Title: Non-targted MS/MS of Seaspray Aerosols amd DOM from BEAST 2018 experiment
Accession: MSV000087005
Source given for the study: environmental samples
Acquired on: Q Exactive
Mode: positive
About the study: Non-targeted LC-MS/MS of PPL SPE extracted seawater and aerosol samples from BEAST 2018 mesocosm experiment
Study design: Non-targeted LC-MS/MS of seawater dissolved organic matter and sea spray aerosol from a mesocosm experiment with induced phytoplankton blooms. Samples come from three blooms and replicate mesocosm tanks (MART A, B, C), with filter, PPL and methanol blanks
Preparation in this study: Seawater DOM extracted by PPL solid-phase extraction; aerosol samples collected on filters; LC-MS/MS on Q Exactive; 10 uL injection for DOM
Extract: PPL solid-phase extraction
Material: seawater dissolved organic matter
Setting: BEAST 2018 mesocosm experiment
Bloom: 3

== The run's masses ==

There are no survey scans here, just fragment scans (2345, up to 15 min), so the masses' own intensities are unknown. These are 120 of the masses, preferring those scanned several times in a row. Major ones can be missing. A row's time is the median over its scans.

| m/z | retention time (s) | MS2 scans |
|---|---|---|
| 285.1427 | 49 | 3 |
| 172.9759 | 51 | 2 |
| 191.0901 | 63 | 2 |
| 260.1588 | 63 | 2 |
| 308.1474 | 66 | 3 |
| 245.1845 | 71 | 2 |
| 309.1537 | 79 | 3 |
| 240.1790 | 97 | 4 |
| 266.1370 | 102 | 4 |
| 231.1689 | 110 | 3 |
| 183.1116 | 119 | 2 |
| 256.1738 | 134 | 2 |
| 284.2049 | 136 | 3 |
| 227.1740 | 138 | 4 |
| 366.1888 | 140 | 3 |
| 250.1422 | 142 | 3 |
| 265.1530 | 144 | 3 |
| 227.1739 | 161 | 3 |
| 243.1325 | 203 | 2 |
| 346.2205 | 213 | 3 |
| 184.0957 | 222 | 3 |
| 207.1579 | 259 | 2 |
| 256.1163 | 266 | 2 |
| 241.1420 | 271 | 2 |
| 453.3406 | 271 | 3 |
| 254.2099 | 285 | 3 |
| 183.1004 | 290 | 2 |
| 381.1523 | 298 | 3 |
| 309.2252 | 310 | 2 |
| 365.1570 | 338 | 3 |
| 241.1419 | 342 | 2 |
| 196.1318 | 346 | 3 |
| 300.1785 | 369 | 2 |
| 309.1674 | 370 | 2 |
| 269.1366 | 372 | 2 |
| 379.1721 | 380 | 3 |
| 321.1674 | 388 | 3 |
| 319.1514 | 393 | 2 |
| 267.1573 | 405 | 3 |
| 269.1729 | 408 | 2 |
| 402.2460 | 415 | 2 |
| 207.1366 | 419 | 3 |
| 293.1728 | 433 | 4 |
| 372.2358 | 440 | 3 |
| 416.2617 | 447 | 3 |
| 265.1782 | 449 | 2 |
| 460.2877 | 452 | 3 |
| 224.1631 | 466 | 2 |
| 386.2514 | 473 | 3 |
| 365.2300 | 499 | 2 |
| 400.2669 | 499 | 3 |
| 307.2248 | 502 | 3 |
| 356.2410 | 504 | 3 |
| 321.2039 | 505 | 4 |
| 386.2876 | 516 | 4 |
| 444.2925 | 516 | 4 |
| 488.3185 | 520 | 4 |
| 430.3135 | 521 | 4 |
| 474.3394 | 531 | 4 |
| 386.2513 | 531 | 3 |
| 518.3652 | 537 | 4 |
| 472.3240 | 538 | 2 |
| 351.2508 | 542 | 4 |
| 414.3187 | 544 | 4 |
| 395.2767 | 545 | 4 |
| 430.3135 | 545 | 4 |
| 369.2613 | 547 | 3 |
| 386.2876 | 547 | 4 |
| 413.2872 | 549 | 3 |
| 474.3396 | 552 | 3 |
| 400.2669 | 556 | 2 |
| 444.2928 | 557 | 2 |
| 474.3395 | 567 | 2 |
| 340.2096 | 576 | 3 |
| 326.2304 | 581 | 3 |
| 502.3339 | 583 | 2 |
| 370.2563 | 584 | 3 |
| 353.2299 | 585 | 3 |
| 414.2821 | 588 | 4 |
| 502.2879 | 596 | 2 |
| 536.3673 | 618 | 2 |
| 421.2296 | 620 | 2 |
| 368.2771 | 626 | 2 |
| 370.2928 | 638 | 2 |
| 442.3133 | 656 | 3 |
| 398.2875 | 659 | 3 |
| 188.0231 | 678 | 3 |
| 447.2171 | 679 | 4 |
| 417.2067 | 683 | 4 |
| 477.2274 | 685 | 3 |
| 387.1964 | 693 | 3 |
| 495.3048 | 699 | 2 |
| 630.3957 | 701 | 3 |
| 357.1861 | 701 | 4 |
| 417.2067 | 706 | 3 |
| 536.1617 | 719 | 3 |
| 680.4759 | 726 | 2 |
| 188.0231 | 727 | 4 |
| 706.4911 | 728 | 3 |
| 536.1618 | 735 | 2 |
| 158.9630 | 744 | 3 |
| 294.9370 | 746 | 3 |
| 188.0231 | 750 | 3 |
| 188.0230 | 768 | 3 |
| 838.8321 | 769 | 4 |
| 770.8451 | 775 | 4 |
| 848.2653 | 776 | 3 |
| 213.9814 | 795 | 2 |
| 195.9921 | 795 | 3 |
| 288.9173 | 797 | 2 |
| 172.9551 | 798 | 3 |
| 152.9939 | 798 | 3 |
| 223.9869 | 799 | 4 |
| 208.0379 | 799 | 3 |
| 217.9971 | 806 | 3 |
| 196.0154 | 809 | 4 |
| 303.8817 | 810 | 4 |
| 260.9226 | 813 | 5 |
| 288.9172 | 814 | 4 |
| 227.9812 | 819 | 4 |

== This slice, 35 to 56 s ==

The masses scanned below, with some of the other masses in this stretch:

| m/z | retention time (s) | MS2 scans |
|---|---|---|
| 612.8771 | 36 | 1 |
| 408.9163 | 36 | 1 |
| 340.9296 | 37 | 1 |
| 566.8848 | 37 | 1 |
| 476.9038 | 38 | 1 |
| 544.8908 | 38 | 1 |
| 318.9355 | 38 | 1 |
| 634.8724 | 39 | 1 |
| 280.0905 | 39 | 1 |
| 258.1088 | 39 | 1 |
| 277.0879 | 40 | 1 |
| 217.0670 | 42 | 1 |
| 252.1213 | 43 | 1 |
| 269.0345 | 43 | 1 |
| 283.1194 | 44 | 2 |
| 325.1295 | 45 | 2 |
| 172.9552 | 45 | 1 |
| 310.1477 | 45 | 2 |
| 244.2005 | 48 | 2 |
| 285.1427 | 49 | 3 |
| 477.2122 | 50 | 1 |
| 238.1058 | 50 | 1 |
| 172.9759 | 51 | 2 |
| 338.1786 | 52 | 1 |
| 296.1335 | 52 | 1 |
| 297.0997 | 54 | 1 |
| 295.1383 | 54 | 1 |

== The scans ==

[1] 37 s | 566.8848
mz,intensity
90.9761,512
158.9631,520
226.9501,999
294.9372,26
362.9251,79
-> Reads as salt cluster ion.

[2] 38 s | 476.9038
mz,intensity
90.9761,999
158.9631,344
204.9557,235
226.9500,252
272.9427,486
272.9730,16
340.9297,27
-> Reads as inorganic or metal-containing ion.

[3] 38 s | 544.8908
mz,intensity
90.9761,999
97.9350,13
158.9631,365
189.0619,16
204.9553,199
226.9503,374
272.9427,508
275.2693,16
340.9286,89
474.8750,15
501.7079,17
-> Reads as inorganic or metal-containing ion.

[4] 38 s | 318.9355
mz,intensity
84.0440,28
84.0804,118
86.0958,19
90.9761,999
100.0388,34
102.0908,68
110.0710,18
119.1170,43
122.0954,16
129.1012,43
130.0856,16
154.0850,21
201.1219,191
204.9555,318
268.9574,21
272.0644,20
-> Reads as inorganic or metal-containing ion.

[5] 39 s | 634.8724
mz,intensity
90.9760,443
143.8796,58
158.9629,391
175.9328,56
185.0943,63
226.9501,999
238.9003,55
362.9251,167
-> Reads as salt cluster ion.

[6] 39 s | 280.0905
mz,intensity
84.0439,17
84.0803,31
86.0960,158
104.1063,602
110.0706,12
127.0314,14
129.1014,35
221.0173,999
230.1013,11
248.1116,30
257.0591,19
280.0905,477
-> Best structure, with high confidence: Glycero-3-phosphocholine, C[N+](C)(C)CCOP(=O)([O-])OCC(O)CO (C8H20NO6P, [M+Na]+). Likely class: Glycerophospholipids.
Structure candidates for C8H20NO6P [M+Na]+, most likely first:
Glycero-3-phosphocholine, C[N+](C)(C)CCOP(=O)([O-])OCC(O)CO, p=98%
something else, p=2%
Fragment ions:
86.0960 C5H12N+ (loss of C3H8NaO6P)
104.1063 C5H14NO+ choline
221.0173 C5H11NaO6P+ (piece *CCOP(=O)([O-])OCC(O)CO)
280.0905 precursor

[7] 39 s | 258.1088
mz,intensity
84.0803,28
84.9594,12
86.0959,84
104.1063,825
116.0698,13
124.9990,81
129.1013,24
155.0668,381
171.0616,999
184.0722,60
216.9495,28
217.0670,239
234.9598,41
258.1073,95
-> Elutes with scan 6, and the two masses fit one molecule, C8H20NO6P, as [M+Na]+ there and [M+H]+ here. So this ion is probably C8H21NO6P+.

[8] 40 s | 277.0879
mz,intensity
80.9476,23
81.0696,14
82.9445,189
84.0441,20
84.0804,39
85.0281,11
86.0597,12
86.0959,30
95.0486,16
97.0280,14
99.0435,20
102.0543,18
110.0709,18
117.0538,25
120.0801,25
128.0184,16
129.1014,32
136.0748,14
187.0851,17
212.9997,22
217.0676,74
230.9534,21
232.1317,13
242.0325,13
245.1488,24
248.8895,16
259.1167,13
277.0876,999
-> Neutral losses: C2H4O2 to 217.0676. Low-mass fragments fit 117.0538 C5H9O3+, 110.0709 C5H8N3+, 99.0435 C5H7O2+, 97.0280 C5H5O2+, 95.0486 C6H7O+, 85.0281 C4H5O2+, 81.0696 C6H9+.

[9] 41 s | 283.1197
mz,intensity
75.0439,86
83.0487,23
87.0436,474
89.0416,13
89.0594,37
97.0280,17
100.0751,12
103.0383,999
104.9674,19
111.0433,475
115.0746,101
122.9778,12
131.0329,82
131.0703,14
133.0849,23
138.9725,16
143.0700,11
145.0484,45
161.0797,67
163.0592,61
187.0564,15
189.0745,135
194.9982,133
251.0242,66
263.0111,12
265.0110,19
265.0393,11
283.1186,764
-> Formula candidates: C11H23O6S+, score 0.27. Low-mass fragments fit 163.0592 C6H11O5+, 161.0797 C7H13O4+, 115.0746 C6H11O2+, 111.0433 C6H7O2+, 103.0383 C4H7O3+, 87.0436 C4H7O2+, 75.0439 C3H7O2+.

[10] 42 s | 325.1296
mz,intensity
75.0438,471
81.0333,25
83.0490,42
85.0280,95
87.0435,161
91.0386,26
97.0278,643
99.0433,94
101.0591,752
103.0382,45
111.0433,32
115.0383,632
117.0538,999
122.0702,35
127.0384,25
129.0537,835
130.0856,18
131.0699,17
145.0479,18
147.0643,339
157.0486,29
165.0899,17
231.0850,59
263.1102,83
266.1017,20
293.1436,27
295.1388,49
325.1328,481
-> Formula candidates: C13H25O7S+, score 0.87. Top candidate: [M+H]+ of C13H24O7S. Under C13H25O7S+: fragment formulas: 263.1102 C11H19O7+, 231.0850 C10H15O6+, 147.0643 C6H11O4+, 129.0537 C6H9O3+, 117.0538 C5H9O3+, 115.0383 C5H7O3+, 103.0382 C4H7O3+, 101.0591 C5H9O2+, 99.0433 C5H7O2+, 97.0278 C5H5O2+, 87.0435 C4H7O2+, 85.0280 C4H5O2+, 83.0490 C5H7O+, 75.0438 C3H7O2+.

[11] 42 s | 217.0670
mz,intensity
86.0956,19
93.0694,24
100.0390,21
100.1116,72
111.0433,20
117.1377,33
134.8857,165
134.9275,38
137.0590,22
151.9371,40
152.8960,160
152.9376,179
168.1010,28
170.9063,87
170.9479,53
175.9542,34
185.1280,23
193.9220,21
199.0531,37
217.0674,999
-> Low-mass fragments fit 93.0694 C7H9+.

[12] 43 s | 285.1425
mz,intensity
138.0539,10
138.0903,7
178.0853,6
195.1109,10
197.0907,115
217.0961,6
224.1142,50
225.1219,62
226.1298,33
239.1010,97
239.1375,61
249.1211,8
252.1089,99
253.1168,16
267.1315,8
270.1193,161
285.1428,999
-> Likely Palythene, CC=CNC1=C(OC)C(=NCC(=O)O)CC(O)(CO)C1 (C13H20N2O5, [M+H]+).
Structure candidates for C13H20N2O5 [M+H]+, most likely first:
Palythene, CC=CNC1=C(OC)C(=NCC(=O)O)CC(O)(CO)C1, p=76%
something else, p=24%
Fragment ions:
138.0539 C7H8NO2+ (loss of C6H13NO3)
138.0903 C8H12NO+ (loss of C5H9NO4)
195.1109 C10H15N2O2+ (loss of C3H6O3)
197.0907 C9H13N2O3+ (loss of C4H8O2)
224.1142 C11H16N2O3+•
225.1219 C11H17N2O3+ (piece *N=C1CC(O)(CO)CC(NC=CC)=C1OC)
226.1298 C11H18N2O3+•
239.1010 C11H15N2O4+ (loss of C2H6O)
239.1375 C12H19N2O3+ (loss of CH2O2)
249.1211 C13H17N2O3+ (loss of 2 H2O)
252.1089 C12H16N2O4+•
253.1168 C12H17N2O4+ (loss of CH4O)
267.1315 C13H19N2O4+ (loss of H2O)
270.1193 C12H18N2O5+•
285.1428 precursor

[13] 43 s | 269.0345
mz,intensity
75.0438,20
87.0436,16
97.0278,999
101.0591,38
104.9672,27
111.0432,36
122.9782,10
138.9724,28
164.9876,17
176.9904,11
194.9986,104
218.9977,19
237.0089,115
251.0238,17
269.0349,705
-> Formula candidates: C16H10ClO2+, score 0.67; C15H10O3P+, score 0.32. Neutral losses: CH4O to 237.0089.

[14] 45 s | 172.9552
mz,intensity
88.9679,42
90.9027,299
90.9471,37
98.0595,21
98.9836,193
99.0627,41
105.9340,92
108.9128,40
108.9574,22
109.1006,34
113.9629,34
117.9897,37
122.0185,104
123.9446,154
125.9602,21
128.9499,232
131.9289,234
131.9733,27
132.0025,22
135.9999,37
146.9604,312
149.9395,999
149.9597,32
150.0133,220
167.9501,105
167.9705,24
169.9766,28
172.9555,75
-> Reads as inorganic or metal-containing ion.

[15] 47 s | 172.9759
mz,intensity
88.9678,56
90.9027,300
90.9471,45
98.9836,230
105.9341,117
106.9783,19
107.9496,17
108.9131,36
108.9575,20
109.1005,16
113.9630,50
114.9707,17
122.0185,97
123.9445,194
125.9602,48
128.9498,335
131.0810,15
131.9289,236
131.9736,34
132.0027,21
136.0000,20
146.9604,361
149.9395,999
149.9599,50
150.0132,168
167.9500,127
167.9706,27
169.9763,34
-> Reads as inorganic or metal-containing ion.

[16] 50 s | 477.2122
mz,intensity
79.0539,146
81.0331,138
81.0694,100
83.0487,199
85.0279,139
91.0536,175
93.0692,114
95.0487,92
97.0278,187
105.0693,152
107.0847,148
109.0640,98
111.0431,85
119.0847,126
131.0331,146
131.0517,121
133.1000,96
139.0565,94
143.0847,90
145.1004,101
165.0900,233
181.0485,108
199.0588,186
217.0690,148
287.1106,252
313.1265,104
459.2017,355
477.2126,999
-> Formula candidates: C22H37O9S+, score 0.34. Neutral losses: H2O to 459.2017. Low-mass fragments fit 165.0900 C10H13O2+, 145.1004 C11H13+, 143.0847 C11H11+, 133.1000 C10H13+, 131.0331 C5H7O4+, 119.0847 C9H11+, 111.0431 C6H7O2+, 109.0640 C7H9O+, 107.0847 C8H11+, 105.0693 C8H9+, 97.0278 C5H5O2+, 95.0487 C6H7O+, 93.0692 C7H9+, 91.0536 C7H7+, 85.0279 C4H5O2+, 83.0487 C5H7O+, 81.0694 C6H9+, 81.0331 C5H5O+, 79.0539 C6H7+. Often a marker: 91.0536 (benzyl or tropylium); isomers are possible.

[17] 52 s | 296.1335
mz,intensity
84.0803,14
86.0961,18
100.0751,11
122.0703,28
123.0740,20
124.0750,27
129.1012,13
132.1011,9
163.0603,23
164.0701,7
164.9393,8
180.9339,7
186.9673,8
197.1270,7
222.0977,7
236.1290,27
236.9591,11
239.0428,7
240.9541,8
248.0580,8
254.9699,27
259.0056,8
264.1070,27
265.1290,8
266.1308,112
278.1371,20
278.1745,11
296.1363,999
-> Neutral losses: CH4O to 264.1070. Low-mass fragments fit 132.1011 C6H14NO2+, 129.1012 C6H13N2O+, 122.0703 C6H8N3+, 100.0751 C5H10NO+, 86.0961 C5H12N+, 84.0803 C5H10N+. Often a marker: 86.0961 (leucine or isoleucine immonium); isomers are possible.

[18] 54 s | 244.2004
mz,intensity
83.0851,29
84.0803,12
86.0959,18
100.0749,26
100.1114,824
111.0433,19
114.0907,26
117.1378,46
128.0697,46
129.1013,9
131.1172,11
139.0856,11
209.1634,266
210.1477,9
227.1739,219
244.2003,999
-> [M+H]+ of C12H25N3O2; best candidate, uncertain: N'-(6-aminohexyl)hexanediamide, NCCCCCCNC(=O)CCCCC(N)=O.
Structure candidates for C12H25N3O2 [M+H]+, most likely first:
N'-(6-aminohexyl)hexanediamide, NCCCCCCNC(=O)CCCCC(N)=O, p=52%
something else, p=48%
Fragment ions:
100.1114 C6H14N+ (loss of C6H12N2O2)
117.1378 C6H17N2+ (loss of C6H9NO2)
128.0697 C6H10NO2+ (loss of C6H16N2)
209.1634 C12H21N2O+ (loss of H2O + NH3)
227.1739 C12H23N2O2+ (loss of NH3)
244.2003 precursor

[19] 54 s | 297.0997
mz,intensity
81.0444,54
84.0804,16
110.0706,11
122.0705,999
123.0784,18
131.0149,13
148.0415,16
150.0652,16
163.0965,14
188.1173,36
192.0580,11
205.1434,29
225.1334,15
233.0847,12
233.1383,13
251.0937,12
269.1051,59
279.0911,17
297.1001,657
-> Ion formula probably C12H17N4O3S+.
Fragment ions:
81.0444 C4H5N2+
122.0705 C6H8N3+ (loss of C6H9NO3S)
269.1051 C11H17N4O2S+ (loss of CO)
297.1001 precursor

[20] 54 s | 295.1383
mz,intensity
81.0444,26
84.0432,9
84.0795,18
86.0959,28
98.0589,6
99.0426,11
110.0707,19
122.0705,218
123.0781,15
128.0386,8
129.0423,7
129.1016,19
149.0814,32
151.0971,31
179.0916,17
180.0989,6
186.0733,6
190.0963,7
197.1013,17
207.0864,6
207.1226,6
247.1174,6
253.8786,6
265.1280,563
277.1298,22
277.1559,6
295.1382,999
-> Ion formula probably C13H19N4O4+.
Fragment ions:
81.0444 C4H5N2+
86.0959 C5H12N+
122.0705 C6H8N3+ (loss of C7H11NO4)
149.0814 C7H9N4+ (loss of C6H10O4)
151.0971 C7H11N4+ (loss of C6H8O4)
265.1280 C12H17N4O3+ (loss of CH2O)
295.1382 precursor

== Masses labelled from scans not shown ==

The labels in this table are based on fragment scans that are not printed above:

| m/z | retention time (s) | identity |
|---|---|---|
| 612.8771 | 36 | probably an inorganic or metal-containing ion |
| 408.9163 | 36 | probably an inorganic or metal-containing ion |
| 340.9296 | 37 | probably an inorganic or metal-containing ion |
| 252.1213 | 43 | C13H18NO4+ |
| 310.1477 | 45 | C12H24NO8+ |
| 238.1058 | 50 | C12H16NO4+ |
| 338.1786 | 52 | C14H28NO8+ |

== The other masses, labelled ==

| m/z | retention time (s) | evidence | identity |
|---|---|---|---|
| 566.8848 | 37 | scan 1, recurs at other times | probably a salt cluster ion (perhaps background, or a peak's tail) |
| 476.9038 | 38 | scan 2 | probably an inorganic or metal-containing ion |
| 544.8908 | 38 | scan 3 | probably an inorganic or metal-containing ion |
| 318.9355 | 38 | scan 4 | probably an inorganic or metal-containing ion |
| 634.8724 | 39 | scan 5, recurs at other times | probably a salt cluster ion (perhaps background, or a peak's tail) |
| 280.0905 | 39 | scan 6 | Glycero-3-phosphocholine, C8H20NO6P [M+Na]+ |
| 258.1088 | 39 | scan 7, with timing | probably [M+H]+ of the molecule that gives 280.0905 (Glycero-3-phosphocholine) |
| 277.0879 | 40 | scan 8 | unassigned |
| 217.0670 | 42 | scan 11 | unassigned |
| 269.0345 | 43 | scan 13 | unassigned |
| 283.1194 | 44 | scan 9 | unassigned |
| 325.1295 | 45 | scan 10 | unassigned |
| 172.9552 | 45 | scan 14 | probably an inorganic or metal-containing ion |
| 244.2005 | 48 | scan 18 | tentatively N'-(6-aminohexyl)hexanediamide, C12H25N3O2 [M+H]+, usually a lab contaminant |
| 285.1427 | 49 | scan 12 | likely Palythene, C13H20N2O5 [M+H]+ |
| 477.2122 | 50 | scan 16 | unassigned |
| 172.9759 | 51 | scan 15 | probably an inorganic or metal-containing ion |
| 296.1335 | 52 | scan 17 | unassigned |
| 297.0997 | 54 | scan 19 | tentatively C12H17N4O3S+ |
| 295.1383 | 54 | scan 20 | tentatively C13H19N4O4+ |

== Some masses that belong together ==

- At 39 s, 2 masses probably come from one molecule, Glycero-3-phosphocholine (C8H20NO6P): 280.0905 [M+Na]+ and 258.1088 [M+H]+.